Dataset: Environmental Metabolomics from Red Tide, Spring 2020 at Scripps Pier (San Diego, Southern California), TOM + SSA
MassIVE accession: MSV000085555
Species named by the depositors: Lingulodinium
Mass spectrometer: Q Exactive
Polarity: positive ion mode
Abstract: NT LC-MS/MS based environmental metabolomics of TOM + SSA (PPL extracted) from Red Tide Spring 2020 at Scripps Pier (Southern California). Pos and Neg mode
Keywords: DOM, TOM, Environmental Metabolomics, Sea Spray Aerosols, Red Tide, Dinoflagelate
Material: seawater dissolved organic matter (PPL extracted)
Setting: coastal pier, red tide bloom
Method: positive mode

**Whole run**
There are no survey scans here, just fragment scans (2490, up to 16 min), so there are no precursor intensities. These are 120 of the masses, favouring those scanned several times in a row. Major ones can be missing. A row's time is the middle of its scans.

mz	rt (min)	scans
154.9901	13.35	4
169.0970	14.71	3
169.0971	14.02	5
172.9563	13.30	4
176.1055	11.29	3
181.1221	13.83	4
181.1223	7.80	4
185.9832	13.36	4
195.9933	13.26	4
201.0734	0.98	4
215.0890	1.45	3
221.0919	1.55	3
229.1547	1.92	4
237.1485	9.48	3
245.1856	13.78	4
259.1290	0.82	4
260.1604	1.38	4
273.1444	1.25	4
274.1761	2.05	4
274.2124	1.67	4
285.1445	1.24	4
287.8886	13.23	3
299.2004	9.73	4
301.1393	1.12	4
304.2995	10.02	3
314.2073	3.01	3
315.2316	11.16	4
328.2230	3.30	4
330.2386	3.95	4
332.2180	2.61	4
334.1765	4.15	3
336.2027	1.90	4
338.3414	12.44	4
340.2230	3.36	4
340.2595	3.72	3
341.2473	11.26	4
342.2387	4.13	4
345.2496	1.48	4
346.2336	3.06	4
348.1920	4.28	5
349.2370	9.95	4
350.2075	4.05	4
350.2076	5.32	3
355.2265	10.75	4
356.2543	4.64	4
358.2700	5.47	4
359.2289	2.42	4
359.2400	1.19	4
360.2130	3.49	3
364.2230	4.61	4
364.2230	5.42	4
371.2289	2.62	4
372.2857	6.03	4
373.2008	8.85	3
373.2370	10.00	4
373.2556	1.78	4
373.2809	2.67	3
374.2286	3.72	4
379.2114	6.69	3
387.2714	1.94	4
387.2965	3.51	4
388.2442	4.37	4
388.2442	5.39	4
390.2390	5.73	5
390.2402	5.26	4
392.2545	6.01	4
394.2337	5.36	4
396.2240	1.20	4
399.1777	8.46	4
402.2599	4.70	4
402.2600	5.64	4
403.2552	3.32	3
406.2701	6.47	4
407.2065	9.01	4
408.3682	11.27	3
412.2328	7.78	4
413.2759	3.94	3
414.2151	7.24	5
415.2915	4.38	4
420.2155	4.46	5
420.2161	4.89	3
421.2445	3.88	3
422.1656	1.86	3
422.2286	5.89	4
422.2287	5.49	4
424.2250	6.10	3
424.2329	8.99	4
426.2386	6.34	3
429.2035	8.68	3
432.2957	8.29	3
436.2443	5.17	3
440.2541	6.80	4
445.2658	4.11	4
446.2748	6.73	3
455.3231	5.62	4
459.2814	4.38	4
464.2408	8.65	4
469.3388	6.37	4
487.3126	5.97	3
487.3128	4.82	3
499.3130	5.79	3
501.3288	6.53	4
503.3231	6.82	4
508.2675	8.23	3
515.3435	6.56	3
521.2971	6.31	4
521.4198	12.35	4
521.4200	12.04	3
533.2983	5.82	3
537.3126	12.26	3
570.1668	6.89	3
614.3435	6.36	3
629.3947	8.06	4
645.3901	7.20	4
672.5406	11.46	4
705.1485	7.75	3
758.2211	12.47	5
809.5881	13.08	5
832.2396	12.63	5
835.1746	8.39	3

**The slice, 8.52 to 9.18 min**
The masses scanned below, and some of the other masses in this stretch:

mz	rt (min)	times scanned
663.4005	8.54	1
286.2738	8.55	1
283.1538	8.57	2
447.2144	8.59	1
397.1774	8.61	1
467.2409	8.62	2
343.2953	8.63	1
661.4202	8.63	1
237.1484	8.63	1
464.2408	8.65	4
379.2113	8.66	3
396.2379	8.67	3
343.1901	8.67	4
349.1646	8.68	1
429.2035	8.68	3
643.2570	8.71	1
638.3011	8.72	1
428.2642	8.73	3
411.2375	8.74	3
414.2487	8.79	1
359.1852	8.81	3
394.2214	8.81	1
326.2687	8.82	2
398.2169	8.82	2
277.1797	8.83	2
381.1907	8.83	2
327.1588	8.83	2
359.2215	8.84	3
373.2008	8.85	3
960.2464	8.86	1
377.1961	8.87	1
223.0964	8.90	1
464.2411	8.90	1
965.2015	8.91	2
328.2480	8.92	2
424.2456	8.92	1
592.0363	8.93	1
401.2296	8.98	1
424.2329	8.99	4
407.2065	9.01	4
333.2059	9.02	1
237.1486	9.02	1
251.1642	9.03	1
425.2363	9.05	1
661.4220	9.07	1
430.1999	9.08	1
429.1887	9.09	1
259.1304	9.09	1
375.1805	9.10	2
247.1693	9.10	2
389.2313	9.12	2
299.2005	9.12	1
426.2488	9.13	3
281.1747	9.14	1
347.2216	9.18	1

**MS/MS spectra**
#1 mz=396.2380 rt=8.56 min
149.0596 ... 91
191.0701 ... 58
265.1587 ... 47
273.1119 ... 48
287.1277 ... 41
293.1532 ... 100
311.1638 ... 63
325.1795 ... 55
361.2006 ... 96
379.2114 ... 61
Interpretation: C21H34NO6+; most likely C21H30O6 as [M+NH4]+. No structure assigned. Confidence 0.99.
Peak assignments:
- 149.0596 C9H9O2+
- 191.0701 C11H11O3+
- 265.1587 C19H21O+
- 293.1532 C20H21O2+
- 311.1638 C20H23O3+
- 361.2006 C21H29O5+ loss of H2O + NH3
- 379.2114 C21H31O6+ loss of NH3

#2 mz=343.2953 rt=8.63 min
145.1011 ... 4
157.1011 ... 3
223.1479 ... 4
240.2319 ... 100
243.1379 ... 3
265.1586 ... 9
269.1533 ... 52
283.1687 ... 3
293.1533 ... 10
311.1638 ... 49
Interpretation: The ion is C19H39N2O3+. Some main peaks are unassigned, so the spectrum may be mixed.

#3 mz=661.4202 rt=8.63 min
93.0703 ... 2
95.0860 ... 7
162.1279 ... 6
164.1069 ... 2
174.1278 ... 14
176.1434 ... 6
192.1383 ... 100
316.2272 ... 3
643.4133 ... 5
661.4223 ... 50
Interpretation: Candidate ion formulas, none certain: C40H57N2O6+ 0.59. If right, neutral C40H56N2O6, [M+H]+. If C40H57N2O6+: assigned product ions: 643.4133 C40H55N2O5+, 192.1383 C12H18NO+, 176.1434 C12H18N+, 174.1278 C12H16N+, 162.1279 C11H16N+, 95.0860 C7H11+.

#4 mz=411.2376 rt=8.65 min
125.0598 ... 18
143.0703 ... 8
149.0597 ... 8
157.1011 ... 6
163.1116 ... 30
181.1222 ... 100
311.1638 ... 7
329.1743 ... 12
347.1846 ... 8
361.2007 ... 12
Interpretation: C22H35O7+; most likely C22H34O7 as [M+H]+. No structure assigned. Confidence 0.91.
Peak assignments:
- 125.0598 C7H9O2+
- 143.0703 C7H11O3+
- 149.0597 C9H9O2+
- 157.1011 C12H13+
- 163.1116 C11H15O+
- 181.1222 C11H17O2+
- 311.1638 C20H23O3+
- 361.2007 C21H29O5+

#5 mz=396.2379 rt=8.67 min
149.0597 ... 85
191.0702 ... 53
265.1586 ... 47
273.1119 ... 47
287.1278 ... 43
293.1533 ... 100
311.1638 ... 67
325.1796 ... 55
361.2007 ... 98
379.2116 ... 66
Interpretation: C21H34NO6+; most likely C21H30O6 as [M+NH4]+. No structure assigned. Confidence 0.99.
Peak assignments:
- 149.0597 C9H9O2+
- 191.0702 C11H11O3+
- 265.1586 C19H21O+
- 293.1533 C20H21O2+
- 311.1638 C20H23O3+
- 325.1796 C21H25O3+
- 361.2007 C21H29O5+ loss of H2O + NH3
- 379.2116 C21H31O6+ loss of NH3

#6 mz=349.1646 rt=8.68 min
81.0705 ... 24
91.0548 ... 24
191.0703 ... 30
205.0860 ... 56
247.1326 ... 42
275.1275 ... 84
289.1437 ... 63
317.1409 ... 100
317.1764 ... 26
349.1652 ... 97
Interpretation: Ion formula probably C19H25O6+. Confidence 0.52.
Peak assignments:
- 81.0705 C6H9+
- 91.0548 C7H7+
- 191.0703 C11H11O3+
- 205.0860 C12H13O3+
- 247.1326 C15H19O3+
- 275.1275 C16H19O4+ loss of C3H6O2
- 289.1437 C17H21O4+ loss of C2H4O2
- 349.1652 precursor

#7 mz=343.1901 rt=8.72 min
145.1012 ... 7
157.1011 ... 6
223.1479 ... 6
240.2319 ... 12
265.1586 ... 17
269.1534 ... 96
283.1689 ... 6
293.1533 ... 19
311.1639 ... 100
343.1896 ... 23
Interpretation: The ion is C21H27O4+. Confidence 1.00.
Peak assignments:
- 145.1012 C11H13+
- 157.1011 C12H13+
- 223.1479 C17H19+
- 265.1586 C19H21O+ loss of C2H6O3
- 269.1534 C18H21O2+ loss of C3H6O2
- 283.1689 C19H23O2+ loss of C2H4O2
- 293.1533 C20H21O2+
- 311.1639 C20H23O3+ loss of CH4O
- 343.1896 precursor

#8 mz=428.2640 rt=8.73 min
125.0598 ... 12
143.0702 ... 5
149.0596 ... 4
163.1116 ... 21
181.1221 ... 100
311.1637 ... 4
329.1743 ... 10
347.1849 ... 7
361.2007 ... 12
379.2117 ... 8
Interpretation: C22H38NO7+; most likely C22H34O7 as [M+NH4]+. No structure assigned. Confidence 0.88.
Peak assignments:
- 125.0598 C7H9O2+
- 143.0702 C7H11O3+
- 149.0596 C9H9O2+
- 163.1116 C11H15O+
- 181.1221 C11H17O2+
- 347.1849 C20H27O5+
- 361.2007 C21H29O5+
- 379.2117 C21H31O6+

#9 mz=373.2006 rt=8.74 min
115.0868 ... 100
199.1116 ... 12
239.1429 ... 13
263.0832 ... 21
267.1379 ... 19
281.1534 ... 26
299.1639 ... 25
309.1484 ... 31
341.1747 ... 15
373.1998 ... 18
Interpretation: The ion is C22H29O5+. Confidence 0.99.
Peak assignments:
- 199.1116 C14H15O+
- 239.1429 C17H19O+
- 267.1379 C18H19O2+
- 281.1534 C19H21O2+ loss of C3H8O3
- 299.1639 C19H23O3+ loss of C3H6O2
- 309.1484 C20H21O3+
- 341.1747 C21H25O4+ loss of CH4O
- 373.1998 precursor

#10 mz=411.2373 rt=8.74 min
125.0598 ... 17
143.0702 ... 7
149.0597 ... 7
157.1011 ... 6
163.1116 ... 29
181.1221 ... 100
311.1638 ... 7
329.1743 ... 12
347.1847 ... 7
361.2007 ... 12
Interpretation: C22H35O7+; most likely C22H34O7 as [M+H]+. No structure assigned. Confidence 0.91.
Peak assignments:
- 125.0598 C7H9O2+
- 143.0702 C7H11O3+
- 149.0597 C9H9O2+
- 157.1011 C12H13+
- 163.1116 C11H15O+
- 181.1221 C11H17O2+
- 311.1638 C20H23O3+
- 361.2007 C21H29O5+

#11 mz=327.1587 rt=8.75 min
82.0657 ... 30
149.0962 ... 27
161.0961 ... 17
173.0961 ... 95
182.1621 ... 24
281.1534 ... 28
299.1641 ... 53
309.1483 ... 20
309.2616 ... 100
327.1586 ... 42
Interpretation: The ion is C20H23O4+. Confidence 1.00.
Peak assignments:
- 149.0962 C10H13O+
- 161.0961 C11H13O+
- 173.0961 C12H13O+
- 281.1534 C19H21O2+ loss of CH2O2
- 299.1641 C19H23O3+ loss of CO
- 309.1483 C20H21O3+ loss of H2O
- 327.1586 precursor

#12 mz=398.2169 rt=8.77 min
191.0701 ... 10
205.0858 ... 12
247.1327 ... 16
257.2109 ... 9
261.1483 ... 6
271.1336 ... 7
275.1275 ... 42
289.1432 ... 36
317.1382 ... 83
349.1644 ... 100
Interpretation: C20H32NO7+; most likely C20H28O7 as [M+NH4]+. No structure assigned. Confidence 0.99.
Peak assignments:
- 191.0701 C11H11O3+
- 205.0858 C12H13O3+
- 247.1327 C15H19O3+
- 257.2109 C15H29O3+
- 261.1483 C16H21O3+
- 271.1336 C17H19O3+
- 289.1432 C17H21O4+
- 317.1382 C18H21O5+
- 349.1644 C19H25O6+

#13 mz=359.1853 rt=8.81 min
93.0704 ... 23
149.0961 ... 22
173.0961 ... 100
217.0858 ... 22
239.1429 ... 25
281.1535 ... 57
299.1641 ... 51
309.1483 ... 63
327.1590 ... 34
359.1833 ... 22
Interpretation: The ion is C21H27O5+. Confidence 1.00.
Peak assignments:
- 93.0704 C7H9+
- 149.0961 C10H13O+
- 173.0961 C12H13O+
- 217.0858 C13H13O3+
- 239.1429 C17H19O+
- 281.1535 C19H21O2+ loss of C2H6O3
- 299.1641 C19H23O3+ loss of C2H4O2
- 309.1483 C20H21O3+
- 327.1590 C20H23O4+ loss of CH4O
- 359.1833 precursor

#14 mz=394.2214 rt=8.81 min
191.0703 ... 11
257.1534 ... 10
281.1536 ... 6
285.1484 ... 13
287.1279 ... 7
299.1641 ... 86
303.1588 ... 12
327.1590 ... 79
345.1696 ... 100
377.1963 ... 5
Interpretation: C21H32NO6+; most likely C21H28O6 as [M+NH4]+. No structure assigned. Confidence 0.98.
Peak assignments:
- 191.0703 C11H11O3+
- 257.1534 C17H21O2+
- 281.1536 C19H21O2+
- 285.1484 C18H21O3+
- 299.1641 C19H23O3+
- 303.1588 C18H23O4+ loss of C3H9NO2
- 327.1590 C20H23O4+
- 345.1696 C20H25O5+
- 377.1963 C21H29O6+ loss of NH3

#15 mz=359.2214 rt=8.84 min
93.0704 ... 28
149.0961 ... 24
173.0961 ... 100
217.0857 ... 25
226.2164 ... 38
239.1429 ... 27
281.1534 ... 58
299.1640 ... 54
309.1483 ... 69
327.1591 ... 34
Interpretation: C22H31O4+; most likely C22H30O4 as [M+H]+. No structure assigned. Confidence 0.76.
Peak assignments:
- 93.0704 C7H9+
- 149.0961 C10H13O+
- 173.0961 C12H13O+
- 217.0857 C13H13O3+
- 239.1429 C17H19O+
- 281.1534 C19H21O2+
- 299.1640 C19H23O3+ loss of C3H8O

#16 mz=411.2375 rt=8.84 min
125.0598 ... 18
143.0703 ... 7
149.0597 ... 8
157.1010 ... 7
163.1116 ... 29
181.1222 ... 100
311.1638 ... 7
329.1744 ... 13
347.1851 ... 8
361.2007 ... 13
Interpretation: C22H35O7+; most likely C22H34O7 as [M+H]+. No structure assigned. Confidence 0.91.
Peak assignments:
- 125.0598 C7H9O2+
- 143.0703 C7H11O3+
- 149.0597 C9H9O2+
- 157.1010 C12H13+
- 163.1116 C11H15O+
- 181.1222 C11H17O2+
- 311.1638 C20H23O3+
- 347.1851 C20H27O5+
- 361.2007 C21H29O5+

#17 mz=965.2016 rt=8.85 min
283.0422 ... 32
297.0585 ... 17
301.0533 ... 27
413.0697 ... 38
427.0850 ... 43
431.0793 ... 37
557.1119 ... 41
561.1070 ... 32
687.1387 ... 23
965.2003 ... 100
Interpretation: Unknown.

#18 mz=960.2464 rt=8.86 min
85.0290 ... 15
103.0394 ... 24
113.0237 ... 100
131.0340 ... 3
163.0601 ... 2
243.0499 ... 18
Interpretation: Ion formula probably C36H50NO29+. Confidence 0.64.
Peak assignments:
- 85.0290 C4H5O2+
- 103.0394 C4H7O3+
- 113.0237 C5H5O3+
- 243.0499 C10H11O7+

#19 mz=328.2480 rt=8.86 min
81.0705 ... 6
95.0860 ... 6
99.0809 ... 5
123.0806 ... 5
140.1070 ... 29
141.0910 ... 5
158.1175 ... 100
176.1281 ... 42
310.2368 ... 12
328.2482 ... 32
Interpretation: Level 3: C18H33NO4 | [M+H]+ | CC(C)CC1NC(=O)CCCCCCCC(C)OC(=O)CC1O or isomer.
Peak assignments:
- 123.0806 C8H11O+
- 140.1070 C8H14NO+
- 158.1175 C8H16NO2+
- 176.1281 C8H18NO3+
- 328.2482 precursor

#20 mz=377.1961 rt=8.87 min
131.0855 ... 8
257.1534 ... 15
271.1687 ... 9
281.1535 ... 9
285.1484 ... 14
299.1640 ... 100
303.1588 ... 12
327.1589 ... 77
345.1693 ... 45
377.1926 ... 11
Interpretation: C21H29O6+; most likely C21H28O6 as [M+H]+. No structure assigned. Confidence 0.84. Class: Prenol lipids.
Peak assignments:
- 131.0855 C10H11+
- 257.1534 C17H21O2+
- 281.1535 C19H21O2+
- 285.1484 C18H21O3+ loss of C3H8O3
- 299.1640 C19H23O3+ loss of C2H6O3
- 303.1588 C18H23O4+ loss of C3H6O2
- 327.1589 C20H23O4+
- 345.1693 C20H25O5+ loss of CH4O
- 377.1926 precursor

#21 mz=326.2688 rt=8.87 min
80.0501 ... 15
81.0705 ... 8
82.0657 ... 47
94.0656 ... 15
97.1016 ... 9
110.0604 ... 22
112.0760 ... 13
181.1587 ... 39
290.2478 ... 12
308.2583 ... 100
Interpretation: The ion is C19H36NO3+. Confidence 0.99.
Peak assignments:
- 80.0501 C5H6N+
- 81.0705 C6H9+
- 82.0657 C5H8N+
- 94.0656 C6H8N+
- 97.1016 C7H13+
- 110.0604 C6H8NO+
- 112.0760 C6H10NO+
- 181.1587 C12H21O+
- 290.2478 C19H32NO+ loss of 2 H2O
- 308.2583 C19H34NO2+ loss of H2O

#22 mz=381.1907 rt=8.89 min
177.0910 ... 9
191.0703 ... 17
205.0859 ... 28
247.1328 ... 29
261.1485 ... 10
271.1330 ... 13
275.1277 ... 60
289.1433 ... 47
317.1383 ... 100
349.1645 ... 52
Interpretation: Elutes with scan 12, and together they fit one molecule, C20H28O7, as [M+NH4]+ there and [M+H]+ here. That would make the ion C20H29O7+.
Peak assignments:
- 177.0910 C11H13O2+
- 191.0703 C11H11O3+
- 205.0859 C12H13O3+
- 247.1328 C15H19O3+
- 261.1485 C16H21O3+
- 271.1330 C17H19O3+
- 275.1277 C16H19O4+
- 289.1433 C17H21O4+ loss of C3H8O3
- 317.1383 C18H21O5+
- 349.1645 C19H25O6+ loss of CH4O

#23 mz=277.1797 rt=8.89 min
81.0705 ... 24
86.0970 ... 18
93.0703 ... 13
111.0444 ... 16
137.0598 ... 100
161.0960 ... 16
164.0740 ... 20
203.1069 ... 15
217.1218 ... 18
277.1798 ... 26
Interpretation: The ion is best explained as C17H25O3+.
Peak assignments:
- 81.0705 C6H9+
- 93.0703 C7H9+
- 111.0444 C6H7O2+
- 137.0598 C8H9O2+
- 161.0960 C11H13O+
- 203.1069 C13H15O2+ loss of C4H10O
- 217.1218 C14H17O2+ loss of C3H8O
- 277.1798 precursor

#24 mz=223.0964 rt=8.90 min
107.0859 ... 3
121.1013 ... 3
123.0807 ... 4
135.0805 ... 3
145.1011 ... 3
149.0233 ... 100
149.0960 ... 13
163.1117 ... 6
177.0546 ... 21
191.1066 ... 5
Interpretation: Tentatively Diethyl phthalate, CCOC(=O)c1ccccc1C(=O)OCC or a related isomer (C12H14O4, [M+H]+). Confidence 0.60.
Peak assignments:
- 149.0233 C8H5O3+ loss of C4H10O
- 149.0960 C10H13O+ loss of C2H2O3
- 177.0546 C10H9O3+ loss of C2H6O
Structure candidates for C12H14O4 [M+H]+, most likely first:
- Diethyl phthalate, CCOC(=O)c1ccccc1C(=O)OCC, p=46%
- not listed, p=54%

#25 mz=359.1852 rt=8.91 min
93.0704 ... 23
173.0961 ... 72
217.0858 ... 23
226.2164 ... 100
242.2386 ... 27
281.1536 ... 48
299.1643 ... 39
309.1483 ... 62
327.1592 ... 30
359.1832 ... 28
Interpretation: Comes out with scan 14, and together they fit one molecule, C21H28O6, as [M+NH4]+ there and [M+H-H2O]+ here. The ion is then C21H27O5+.
Peak assignments:
- 93.0704 C7H9+
- 173.0961 C12H13O+
- 217.0858 C13H13O3+
- 281.1536 C19H21O2+ loss of C2H6O3
- 299.1643 C19H23O3+ loss of C2H4O2
- 309.1483 C20H21O3+
- 327.1592 C20H23O4+ loss of CH4O
- 359.1832 precursor

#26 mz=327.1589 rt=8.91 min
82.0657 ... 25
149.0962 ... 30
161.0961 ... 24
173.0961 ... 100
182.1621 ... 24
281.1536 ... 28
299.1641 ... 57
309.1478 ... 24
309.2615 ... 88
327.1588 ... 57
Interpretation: Neutral losses: CO to 299.1641, CH2O2 to 281.1536. Small ions: 173.0961 C12H13O+, 161.0961 C11H13O+, 149.0962 C10H13O+, 82.0657 C5H8N+.

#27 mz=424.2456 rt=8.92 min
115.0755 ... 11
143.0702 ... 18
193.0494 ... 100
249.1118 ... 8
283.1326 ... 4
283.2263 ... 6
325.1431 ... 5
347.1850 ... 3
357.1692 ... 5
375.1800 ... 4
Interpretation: Ion formula probably C24H35NNaO4+. This ion alone may not settle the call. Confidence 0.64.
Peak assignments:
- 115.0755 C6H11O2+
- 143.0702 C7H11O3+
- 193.0494 C10H9O4+
- 249.1118 C14H17O4+

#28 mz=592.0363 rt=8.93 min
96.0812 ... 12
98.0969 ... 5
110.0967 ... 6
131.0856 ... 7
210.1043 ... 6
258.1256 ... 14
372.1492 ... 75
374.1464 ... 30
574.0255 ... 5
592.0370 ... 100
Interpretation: Small ions: 131.0856 C10H11+, 110.0967 C7H12N+, 98.0969 C6H12N+, 96.0812 C6H10N+.

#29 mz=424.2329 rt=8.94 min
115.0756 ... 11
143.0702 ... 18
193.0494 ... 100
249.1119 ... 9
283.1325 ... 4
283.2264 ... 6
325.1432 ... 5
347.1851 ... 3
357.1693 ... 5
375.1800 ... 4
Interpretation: C22H34NO7+; most likely C22H30O7 as [M+NH4]+. No structure assigned. Confidence 0.93.
Peak assignments:
- 115.0756 C6H11O2+
- 143.0702 C7H11O3+
- 193.0494 C10H9O4+
- 249.1119 C14H17O4+
- 283.2264 C17H31O3+
- 325.1432 C20H21O4+
- 357.1693 C21H25O5+
- 375.1800 C21H27O6+

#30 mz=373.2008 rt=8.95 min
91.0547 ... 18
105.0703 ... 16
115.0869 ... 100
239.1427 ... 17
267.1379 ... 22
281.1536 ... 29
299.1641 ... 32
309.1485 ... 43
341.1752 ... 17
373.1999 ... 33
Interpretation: The ion is C22H29O5+. Confidence 0.99.
Peak assignments:
- 91.0547 C7H7+
- 105.0703 C8H9+
- 239.1427 C17H19O+
- 267.1379 C18H19O2+
- 281.1536 C19H21O2+ loss of C3H8O3
- 299.1641 C19H23O3+ loss of C3H6O2
- 309.1485 C20H21O3+
- 341.1752 C21H25O4+ loss of CH4O
- 373.1999 precursor

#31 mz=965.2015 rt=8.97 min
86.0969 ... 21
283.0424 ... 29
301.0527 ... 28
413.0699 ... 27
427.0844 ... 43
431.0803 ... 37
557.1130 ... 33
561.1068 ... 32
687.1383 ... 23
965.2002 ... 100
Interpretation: Small ions: 86.0969 C5H12N+.

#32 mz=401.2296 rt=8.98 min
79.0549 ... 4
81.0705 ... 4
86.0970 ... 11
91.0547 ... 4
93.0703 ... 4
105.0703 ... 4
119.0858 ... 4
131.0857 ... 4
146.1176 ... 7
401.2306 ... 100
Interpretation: Small ions: 146.1176 C7H16NO2+, 131.0857 C10H11+, 119.0858 C9H11+, 105.0703 C8H9+, 93.0703 C7H9+, 91.0547 C7H7+, 86.0970 C5H12N+, 81.0705 C6H9+.

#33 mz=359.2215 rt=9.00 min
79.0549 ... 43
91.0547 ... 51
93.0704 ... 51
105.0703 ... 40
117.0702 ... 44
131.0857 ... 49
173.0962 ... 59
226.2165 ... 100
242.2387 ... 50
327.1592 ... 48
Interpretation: C22H31O4+; most likely C22H30O4 as [M+H]+. No structure assigned. Confidence 0.91.
Peak assignments:
- 79.0549 C6H7+
- 91.0547 C7H7+
- 93.0704 C7H9+
- 105.0703 C8H9+
- 117.0702 C9H9+
- 131.0857 C10H11+
- 173.0962 C12H13O+
Structure candidates for C22H30O4 [M+H]+, most likely first:
- Canrenoic acid, CC12CCC(=O)C=C1C=CC1C2CCC2(C)C1CCC2(O)CCC(=O)O, p=23%
- 13-epi-13-J4-NeuroP, CCC1C(=O)C=CC1C=CC(O)CC=CCC=CCC=CCCC(=O)O, p=4%
- not listed, p=73%

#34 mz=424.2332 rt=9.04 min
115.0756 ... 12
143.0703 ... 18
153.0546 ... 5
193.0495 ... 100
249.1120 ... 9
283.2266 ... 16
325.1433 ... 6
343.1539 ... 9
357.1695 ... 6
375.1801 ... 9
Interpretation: C22H34NO7+; most likely C22H30O7 as [M+NH4]+. No structure assigned. Confidence 0.92.
Peak assignments:
- 115.0756 C6H11O2+
- 143.0703 C7H11O3+
- 153.0546 C8H9O3+
- 193.0495 C10H9O4+
- 249.1120 C14H17O4+
- 283.2266 C17H31O3+
- 325.1433 C20H21O4+
- 343.1539 C20H23O5+
- 357.1695 C21H25O5+
- 375.1801 C21H27O6+

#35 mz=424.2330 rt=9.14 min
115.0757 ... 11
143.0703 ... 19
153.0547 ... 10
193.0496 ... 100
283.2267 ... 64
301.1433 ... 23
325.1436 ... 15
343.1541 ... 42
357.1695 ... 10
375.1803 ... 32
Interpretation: C22H34NO7+; most likely C22H30O7 as [M+NH4]+. No structure assigned. Confidence 0.89.
Peak assignments:
- 115.0757 C6H11O2+
- 143.0703 C7H11O3+
- 153.0547 C8H9O3+
- 193.0496 C10H9O4+
- 283.2267 C17H31O3+
- 325.1436 C20H21O4+
- 343.1541 C20H23O5+
- 357.1695 C21H25O5+
- 375.1803 C21H27O6+

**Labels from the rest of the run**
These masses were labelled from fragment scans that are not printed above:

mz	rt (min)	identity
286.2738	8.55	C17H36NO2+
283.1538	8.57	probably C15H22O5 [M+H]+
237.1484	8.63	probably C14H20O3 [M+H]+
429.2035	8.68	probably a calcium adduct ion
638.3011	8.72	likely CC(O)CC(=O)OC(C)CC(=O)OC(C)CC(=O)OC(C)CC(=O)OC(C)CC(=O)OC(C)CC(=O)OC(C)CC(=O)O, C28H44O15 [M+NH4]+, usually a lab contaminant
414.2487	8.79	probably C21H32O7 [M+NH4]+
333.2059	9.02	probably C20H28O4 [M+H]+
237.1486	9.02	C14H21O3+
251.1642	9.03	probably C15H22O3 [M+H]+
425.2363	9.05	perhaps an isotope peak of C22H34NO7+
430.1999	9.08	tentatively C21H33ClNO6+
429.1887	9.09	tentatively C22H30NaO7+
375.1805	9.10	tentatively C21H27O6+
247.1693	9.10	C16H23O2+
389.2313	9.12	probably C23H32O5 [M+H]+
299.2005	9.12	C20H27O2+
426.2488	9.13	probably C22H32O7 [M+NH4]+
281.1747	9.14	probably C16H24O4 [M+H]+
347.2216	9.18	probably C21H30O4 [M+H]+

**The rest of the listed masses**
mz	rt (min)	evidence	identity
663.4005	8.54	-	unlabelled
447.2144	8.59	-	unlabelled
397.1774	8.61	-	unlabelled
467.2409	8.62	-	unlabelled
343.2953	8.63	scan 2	probably C19H39N2O3+ (the spectrum may be mixed)
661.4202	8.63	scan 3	unlabelled
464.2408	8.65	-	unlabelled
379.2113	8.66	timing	probably [M+H]+ of the molecule that gives 396.2379 (C21H30O6)
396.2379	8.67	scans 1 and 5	probably C21H30O6 [M+NH4]+
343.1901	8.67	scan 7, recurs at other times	C21H27O4+ (perhaps background, or a peak's tail)
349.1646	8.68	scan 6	tentatively C19H25O6+
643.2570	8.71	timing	probably [M+Na]+ of the molecule that gives 638.3011 (C28H44O15), usually a lab contaminant
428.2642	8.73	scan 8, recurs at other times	probably C22H34O7 [M+NH4]+ (perhaps background, or a peak's tail)
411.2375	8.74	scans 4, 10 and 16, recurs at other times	probably C22H34O7 [M+H]+ (perhaps background, or a peak's tail)
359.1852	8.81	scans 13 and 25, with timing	probably [M+H-H2O]+ of the molecule that gives 394.2214 (C21H28O6)
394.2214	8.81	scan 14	probably C21H28O6 [M+NH4]+
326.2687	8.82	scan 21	C19H36NO3+
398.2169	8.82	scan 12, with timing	probably [M+NH4]+ of the molecule that gives 381.1907 (C20H28O7)
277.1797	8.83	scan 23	C17H25O3+
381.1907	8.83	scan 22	probably C20H28O7 [M+H]+
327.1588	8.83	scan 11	C20H23O4+
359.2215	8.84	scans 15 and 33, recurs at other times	probably C22H30O4 [M+H]+ (perhaps background, or a peak's tail)
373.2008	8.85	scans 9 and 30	C22H29O5+
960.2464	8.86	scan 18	tentatively C36H50NO29+
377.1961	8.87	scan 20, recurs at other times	probably C21H28O6 [M+H]+ (perhaps background, or a peak's tail)
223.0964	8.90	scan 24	tentatively Diethyl phthalate or an isomer, C12H14O4 [M+H]+, usually a lab contaminant
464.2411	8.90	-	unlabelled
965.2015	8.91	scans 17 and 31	unlabelled
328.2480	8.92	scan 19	tentatively CC(C)CC1NC(=O)CCCCCCCC(C)OC(=O)CC1O or an isomer, C18H33NO4 [M+H]+
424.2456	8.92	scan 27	tentatively C24H35NNaO4+
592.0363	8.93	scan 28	unlabelled
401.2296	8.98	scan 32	unlabelled
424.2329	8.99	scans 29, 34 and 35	probably C22H30O7 [M+NH4]+
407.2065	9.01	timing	probably [M+H]+ of the molecule that gives 424.2329 (C22H30O7)
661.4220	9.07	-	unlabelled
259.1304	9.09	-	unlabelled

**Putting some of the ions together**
- At 8.67 min, 2 masses probably come from one molecule, C21H30O6: 396.2379 [M+NH4]+ and 379.2113 [M+H]+.
- At 8.72 min, 2 masses probably come from one molecule, likely CC(O)CC(=O)OC(C)CC(=O)OC(C)CC(=O)OC(C)CC(=O)OC(C)CC(=O)OC(C)CC(=O)OC(C)CC(=O)O (C28H44O15), usually a lab contaminant: 638.3011 [M+NH4]+ and 643.2570 [M+Na]+.
- At 8.81 min, 2 masses probably come from one molecule, C21H28O6: 394.2214 [M+NH4]+ and 359.1852 [M+H-H2O]+.
- At 8.83 min, 2 masses probably come from one molecule, C20H28O7: 381.1907 [M+H]+ and 398.2169 [M+NH4]+.
- At 8.99 min, 2 masses probably come from one molecule, C22H30O7: 424.2329 [M+NH4]+ and 407.2065 [M+H]+.